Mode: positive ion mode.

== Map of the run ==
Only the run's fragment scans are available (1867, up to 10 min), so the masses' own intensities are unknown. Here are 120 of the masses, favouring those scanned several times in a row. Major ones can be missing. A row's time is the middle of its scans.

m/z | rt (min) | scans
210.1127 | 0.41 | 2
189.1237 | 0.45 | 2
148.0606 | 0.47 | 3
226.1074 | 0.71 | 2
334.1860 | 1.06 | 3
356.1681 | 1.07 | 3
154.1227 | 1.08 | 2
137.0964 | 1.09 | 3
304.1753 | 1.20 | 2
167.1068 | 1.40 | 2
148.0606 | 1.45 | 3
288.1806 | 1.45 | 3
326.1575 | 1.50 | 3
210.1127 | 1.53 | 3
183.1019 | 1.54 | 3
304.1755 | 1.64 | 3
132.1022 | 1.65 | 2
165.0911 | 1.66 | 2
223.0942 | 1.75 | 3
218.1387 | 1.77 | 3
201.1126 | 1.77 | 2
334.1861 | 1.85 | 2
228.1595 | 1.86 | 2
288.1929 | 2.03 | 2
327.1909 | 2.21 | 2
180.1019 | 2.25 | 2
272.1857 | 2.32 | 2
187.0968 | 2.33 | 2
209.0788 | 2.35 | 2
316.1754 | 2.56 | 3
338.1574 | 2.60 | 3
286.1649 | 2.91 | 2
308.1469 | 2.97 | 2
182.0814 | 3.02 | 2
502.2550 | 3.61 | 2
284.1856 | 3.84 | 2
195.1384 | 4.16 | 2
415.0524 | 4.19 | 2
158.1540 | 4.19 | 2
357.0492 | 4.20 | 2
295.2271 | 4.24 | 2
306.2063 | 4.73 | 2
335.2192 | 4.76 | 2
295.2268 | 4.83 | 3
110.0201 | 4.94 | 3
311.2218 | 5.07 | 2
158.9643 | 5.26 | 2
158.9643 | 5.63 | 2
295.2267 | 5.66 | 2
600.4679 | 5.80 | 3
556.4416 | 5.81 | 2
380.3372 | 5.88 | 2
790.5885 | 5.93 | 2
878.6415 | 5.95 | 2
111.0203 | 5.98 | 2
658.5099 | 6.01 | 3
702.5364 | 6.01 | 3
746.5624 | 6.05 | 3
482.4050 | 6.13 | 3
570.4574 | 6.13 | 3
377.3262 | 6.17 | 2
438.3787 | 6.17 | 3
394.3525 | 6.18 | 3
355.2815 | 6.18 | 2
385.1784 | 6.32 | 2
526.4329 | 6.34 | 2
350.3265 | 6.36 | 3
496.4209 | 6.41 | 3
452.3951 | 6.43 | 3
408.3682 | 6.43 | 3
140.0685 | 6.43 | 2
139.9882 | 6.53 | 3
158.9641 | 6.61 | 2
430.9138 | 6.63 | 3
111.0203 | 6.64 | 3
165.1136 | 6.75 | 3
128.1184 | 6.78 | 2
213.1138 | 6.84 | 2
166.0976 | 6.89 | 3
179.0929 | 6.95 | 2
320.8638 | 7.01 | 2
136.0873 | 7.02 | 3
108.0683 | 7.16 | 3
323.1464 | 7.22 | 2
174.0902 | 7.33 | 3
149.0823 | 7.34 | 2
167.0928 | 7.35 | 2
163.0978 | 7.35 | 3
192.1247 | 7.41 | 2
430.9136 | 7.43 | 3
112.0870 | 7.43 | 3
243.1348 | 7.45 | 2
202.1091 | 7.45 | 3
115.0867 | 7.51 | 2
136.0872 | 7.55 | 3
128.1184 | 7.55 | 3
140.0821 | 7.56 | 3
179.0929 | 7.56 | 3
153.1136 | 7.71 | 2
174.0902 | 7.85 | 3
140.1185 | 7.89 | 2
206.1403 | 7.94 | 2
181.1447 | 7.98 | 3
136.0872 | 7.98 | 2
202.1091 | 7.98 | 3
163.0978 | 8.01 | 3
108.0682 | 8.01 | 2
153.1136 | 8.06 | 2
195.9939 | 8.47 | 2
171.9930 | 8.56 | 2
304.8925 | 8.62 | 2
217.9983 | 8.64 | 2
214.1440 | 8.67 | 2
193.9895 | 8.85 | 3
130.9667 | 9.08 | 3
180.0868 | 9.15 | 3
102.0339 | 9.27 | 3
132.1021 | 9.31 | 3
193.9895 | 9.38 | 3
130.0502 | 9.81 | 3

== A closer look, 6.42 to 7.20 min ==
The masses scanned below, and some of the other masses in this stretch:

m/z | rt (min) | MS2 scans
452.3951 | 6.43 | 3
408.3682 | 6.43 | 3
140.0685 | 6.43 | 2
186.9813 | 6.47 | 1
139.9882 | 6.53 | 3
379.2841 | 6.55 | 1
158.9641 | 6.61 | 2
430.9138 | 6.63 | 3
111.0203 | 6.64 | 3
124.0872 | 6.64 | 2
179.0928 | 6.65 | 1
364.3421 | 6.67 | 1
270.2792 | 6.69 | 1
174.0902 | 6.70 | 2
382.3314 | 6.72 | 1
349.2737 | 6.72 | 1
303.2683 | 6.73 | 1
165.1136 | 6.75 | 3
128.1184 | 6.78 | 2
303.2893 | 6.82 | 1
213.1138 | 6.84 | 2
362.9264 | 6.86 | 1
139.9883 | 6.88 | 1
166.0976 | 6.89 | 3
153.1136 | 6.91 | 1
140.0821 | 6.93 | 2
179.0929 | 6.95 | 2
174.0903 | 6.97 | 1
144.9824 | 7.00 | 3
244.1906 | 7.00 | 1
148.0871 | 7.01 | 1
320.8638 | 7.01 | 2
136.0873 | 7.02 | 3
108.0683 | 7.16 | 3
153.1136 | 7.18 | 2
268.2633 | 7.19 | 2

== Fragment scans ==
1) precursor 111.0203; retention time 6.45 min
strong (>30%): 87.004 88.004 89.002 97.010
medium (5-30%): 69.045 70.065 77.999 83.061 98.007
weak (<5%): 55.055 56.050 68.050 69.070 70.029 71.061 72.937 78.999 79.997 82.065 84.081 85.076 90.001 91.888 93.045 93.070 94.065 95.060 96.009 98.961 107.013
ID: No confident formula. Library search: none.

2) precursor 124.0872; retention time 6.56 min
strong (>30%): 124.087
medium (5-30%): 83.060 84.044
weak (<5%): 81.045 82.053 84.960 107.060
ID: Tentative composition C6H10N3+.

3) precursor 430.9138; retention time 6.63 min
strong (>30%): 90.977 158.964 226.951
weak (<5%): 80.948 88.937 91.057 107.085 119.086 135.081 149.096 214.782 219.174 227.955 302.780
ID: Likely salt cluster ion. Estimated probability 0.84.

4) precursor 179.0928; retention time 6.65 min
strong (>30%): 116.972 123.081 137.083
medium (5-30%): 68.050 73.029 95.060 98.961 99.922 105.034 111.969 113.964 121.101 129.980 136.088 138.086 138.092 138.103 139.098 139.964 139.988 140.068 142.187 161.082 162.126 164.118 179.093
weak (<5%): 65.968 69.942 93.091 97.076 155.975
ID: Tentative composition C8H11N4O+.

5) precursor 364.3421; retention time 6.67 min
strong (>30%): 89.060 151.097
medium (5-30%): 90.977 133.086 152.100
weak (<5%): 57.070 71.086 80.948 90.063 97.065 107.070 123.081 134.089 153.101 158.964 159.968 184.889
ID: Tentatively 2-[2-(2-tetradecoxyethoxy)ethoxy]ethanol, CCCCCCCCCCCCCCOCCOCCOCCO or a related isomer (C20H42O4, [M+NH4]+). Estimated probability 0.52. Likely class: Organooxygen compounds.
Assigned peaks:
  151.097 C6H15O4+

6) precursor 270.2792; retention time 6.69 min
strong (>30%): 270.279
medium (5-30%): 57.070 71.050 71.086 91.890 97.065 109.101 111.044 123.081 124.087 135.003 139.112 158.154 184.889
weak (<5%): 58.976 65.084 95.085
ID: Ion C17H36NO+, likely [M+H]+ of C17H35NO; structure open.

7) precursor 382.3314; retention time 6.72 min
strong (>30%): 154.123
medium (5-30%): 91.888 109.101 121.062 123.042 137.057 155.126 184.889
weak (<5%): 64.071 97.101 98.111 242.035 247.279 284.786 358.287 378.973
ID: Tentative composition C23H44NO3+. Estimated probability 0.87.
Assigned peaks:
  97.101 C7H13+
  109.101 C8H13+
  154.123 C9H16NO+

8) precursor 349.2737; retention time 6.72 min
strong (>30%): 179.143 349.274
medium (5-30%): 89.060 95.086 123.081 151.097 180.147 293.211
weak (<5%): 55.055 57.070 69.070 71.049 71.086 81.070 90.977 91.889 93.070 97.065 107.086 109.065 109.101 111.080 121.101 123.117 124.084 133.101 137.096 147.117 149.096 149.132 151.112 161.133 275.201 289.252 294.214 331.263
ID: Ion formula C22H37O3+; adduct and structure open. A better scan would help confirm this. Estimated probability 0.97.
Assigned peaks:
  55.055 C4H7+
  57.070 C4H9+
  69.070 C5H9+
  71.049 C4H7O+
  71.086 C5H11+
  81.070 C6H9+
  93.070 C7H9+
  95.086 C7H11+
  97.065 C6H9O+
  107.086 C8H11+
  109.065 C7H9O+
  109.101 C8H13+
  111.080 C7H11O+
  121.101 C9H13+
  123.081 C8H11O+
  123.117 C9H15+
  133.101 C10H13+
  137.096 C9H13O+
  149.096 C10H13O+
  149.132 C11H17+
  151.112 C10H15O+
  161.133 C12H17+
  179.143 C12H19O+
  293.211 C18H29O3+ (loss of C4H8)
  331.263 C22H35O2+ (loss of H2O)
  349.274 precursor

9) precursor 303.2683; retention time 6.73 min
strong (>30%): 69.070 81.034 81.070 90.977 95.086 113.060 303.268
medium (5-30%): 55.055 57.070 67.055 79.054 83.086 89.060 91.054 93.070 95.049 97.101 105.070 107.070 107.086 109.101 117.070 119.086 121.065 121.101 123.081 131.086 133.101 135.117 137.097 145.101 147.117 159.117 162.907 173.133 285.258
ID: Ion formula C21H35O+; adduct and structure open. Estimated probability 0.99.
Assigned peaks:
  55.055 C4H7+
  57.070 C4H9+
  67.055 C5H7+
  69.070 C5H9+
  79.054 C6H7+
  81.034 C5H5O+
  81.070 C6H9+
  83.086 C6H11+
  91.054 C7H7+
  93.070 C7H9+
  95.049 C6H7O+
  95.086 C7H11+
  97.101 C7H13+
  105.070 C8H9+
  107.086 C8H11+
  109.101 C8H13+
  117.070 C9H9+
  119.086 C9H11+
  121.065 C8H9O+
  121.101 C9H13+
  123.081 C8H11O+
  131.086 C10H11+
  133.101 C10H13+
  135.117 C10H15+
  137.097 C9H13O+
  145.101 C11H13+
  147.117 C11H15+
  159.117 C12H15+
  173.133 C13H17+
  285.258 C21H33+ (loss of H2O)
  303.268 precursor

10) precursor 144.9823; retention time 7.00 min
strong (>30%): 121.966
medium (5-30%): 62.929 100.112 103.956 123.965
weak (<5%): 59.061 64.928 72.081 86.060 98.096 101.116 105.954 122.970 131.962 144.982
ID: Likely inorganic or metal-containing ion. Estimated probability 0.80.

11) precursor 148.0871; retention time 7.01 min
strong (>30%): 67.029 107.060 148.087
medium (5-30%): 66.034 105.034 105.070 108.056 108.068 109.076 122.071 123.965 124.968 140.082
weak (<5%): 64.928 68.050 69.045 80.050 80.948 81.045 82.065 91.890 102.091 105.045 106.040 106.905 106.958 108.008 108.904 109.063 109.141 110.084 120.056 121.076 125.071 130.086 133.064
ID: Tentative composition C8H10N3+. Estimated probability 0.70.
Assigned peaks:
  66.034 C4H4N+ (loss of C4H6N2)
  67.029 C3H3N2+ (loss of C5H7N)
  107.060 C6H7N2+ (loss of C2H3N)
  108.056 C5H6N3+ (loss of C3H4)
  108.068 C6H8N2+•
  109.076 C6H9N2+ (loss of C2HN)
  122.071 C6H8N3+ (loss of C2H2)
  148.087 precursor

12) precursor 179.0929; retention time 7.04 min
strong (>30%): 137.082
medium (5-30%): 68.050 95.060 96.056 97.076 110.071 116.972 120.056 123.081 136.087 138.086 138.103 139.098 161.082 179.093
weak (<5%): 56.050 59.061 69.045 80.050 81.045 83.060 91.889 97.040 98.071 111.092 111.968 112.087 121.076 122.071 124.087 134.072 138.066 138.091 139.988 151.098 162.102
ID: Ion C8H11N4O+, likely [M+H]+ of C8H10N4O; structure open. Estimated probability 0.84.
Assigned peaks:
  68.050 C4H6N+
  95.060 C5H7N2+ (loss of C3H4N2O)
  96.056 C4H6N3+ (loss of C4H5NO)
  97.076 C5H9N2+ (loss of C3H2N2O)
  110.071 C5H8N3+ (loss of C3H3NO)
  111.092 C6H11N2+ (loss of C2N2O)
  120.056 C6H6N3+ (loss of C2H5NO)
  136.087 C7H10N3+ (loss of HNCO)
  137.082 C6H9N4+ (loss of C2H2O)
  161.082 C8H9N4+ (loss of H2O)
  179.093 precursor

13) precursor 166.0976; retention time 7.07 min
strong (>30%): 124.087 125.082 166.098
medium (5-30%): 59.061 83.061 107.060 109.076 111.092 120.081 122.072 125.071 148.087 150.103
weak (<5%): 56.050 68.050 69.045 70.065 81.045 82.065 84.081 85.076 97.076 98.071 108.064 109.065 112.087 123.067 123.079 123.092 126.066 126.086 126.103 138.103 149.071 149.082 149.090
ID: Ion C8H12N3O+, likely [M+H]+ of C8H11N3O; structure open. Estimated probability 0.88.
Assigned peaks:
  59.061 C2H7N2+
  83.061 C4H7N2+ (loss of C4H5NO)
  107.060 C6H7N2+ (loss of C2H5NO)
  109.076 C6H9N2+ (loss of C2H3NO)
  111.092 C6H11N2+ (loss of C2HNO)
  122.072 C6H8N3+ (loss of C2H4O)
  124.087 C6H10N3+ (loss of C2H2O)
  125.071 C6H9N2O+ (loss of C2H3N)
  148.087 C8H10N3+ (loss of H2O)
  166.098 precursor
Structure candidates for C8H11N3O [M+H]+, most likely first:
  N-(2,5-dimethylpyrimidin-4-yl)acetamide, CC(=O)Nc1nc(C)ncc1C (in silico) 0.09
  CC(=O)Nc1cnc(C)nc1C (in silico) 0.04
  CC(=O)Nc1nc(C)cnc1C (in silico) 0.04
  none of these 0.83

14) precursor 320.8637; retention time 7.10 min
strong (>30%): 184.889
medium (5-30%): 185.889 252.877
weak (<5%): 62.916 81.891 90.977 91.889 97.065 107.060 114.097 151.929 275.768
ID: Likely inorganic or metal-containing ion. Estimated probability 0.80.

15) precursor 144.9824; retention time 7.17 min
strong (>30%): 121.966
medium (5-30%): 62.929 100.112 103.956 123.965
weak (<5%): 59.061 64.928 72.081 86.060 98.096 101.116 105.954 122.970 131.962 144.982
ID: Likely inorganic or metal-containing ion. Estimated probability 0.80.

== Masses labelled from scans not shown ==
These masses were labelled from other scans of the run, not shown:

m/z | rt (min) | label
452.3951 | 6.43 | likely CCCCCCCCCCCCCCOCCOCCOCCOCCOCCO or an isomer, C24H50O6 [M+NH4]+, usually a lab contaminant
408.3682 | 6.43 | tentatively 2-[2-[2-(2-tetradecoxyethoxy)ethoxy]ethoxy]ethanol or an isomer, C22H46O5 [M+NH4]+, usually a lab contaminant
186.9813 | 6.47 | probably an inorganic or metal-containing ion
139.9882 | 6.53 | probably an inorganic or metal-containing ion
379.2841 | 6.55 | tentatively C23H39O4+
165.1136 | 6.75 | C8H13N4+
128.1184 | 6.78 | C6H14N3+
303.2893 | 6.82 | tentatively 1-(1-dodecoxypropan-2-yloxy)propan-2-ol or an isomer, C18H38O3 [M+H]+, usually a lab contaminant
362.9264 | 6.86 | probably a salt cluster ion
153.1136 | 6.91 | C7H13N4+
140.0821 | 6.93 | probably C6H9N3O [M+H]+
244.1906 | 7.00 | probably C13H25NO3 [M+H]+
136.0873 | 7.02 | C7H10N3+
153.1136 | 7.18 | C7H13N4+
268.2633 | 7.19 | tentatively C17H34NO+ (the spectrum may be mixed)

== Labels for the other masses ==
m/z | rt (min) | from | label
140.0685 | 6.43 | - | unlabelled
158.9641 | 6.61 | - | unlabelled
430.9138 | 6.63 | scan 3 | probably a salt cluster ion
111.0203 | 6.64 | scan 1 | unlabelled
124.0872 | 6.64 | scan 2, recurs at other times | tentatively C6H10N3+ (perhaps background, or a peak's tail)
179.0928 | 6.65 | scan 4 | tentatively C8H11N4O+
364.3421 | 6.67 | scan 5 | tentatively 2-[2-(2-tetradecoxyethoxy)ethoxy]ethanol or an isomer, C20H42O4 [M+NH4]+, usually a lab contaminant
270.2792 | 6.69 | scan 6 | probably C17H35NO [M+H]+
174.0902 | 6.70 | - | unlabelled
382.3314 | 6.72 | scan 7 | tentatively C23H44NO3+
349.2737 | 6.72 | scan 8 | probably C22H37O3+
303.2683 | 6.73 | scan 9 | C21H35O+
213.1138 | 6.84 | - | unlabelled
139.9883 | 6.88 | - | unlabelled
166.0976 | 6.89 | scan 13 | probably C8H11N3O [M+H]+
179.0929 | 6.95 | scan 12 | probably C8H10N4O [M+H]+
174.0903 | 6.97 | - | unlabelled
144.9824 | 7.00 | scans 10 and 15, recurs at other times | probably an inorganic or metal-containing ion (perhaps background, or a peak's tail)
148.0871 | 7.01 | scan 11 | tentatively C8H10N3+
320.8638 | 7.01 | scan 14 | probably an inorganic or metal-containing ion
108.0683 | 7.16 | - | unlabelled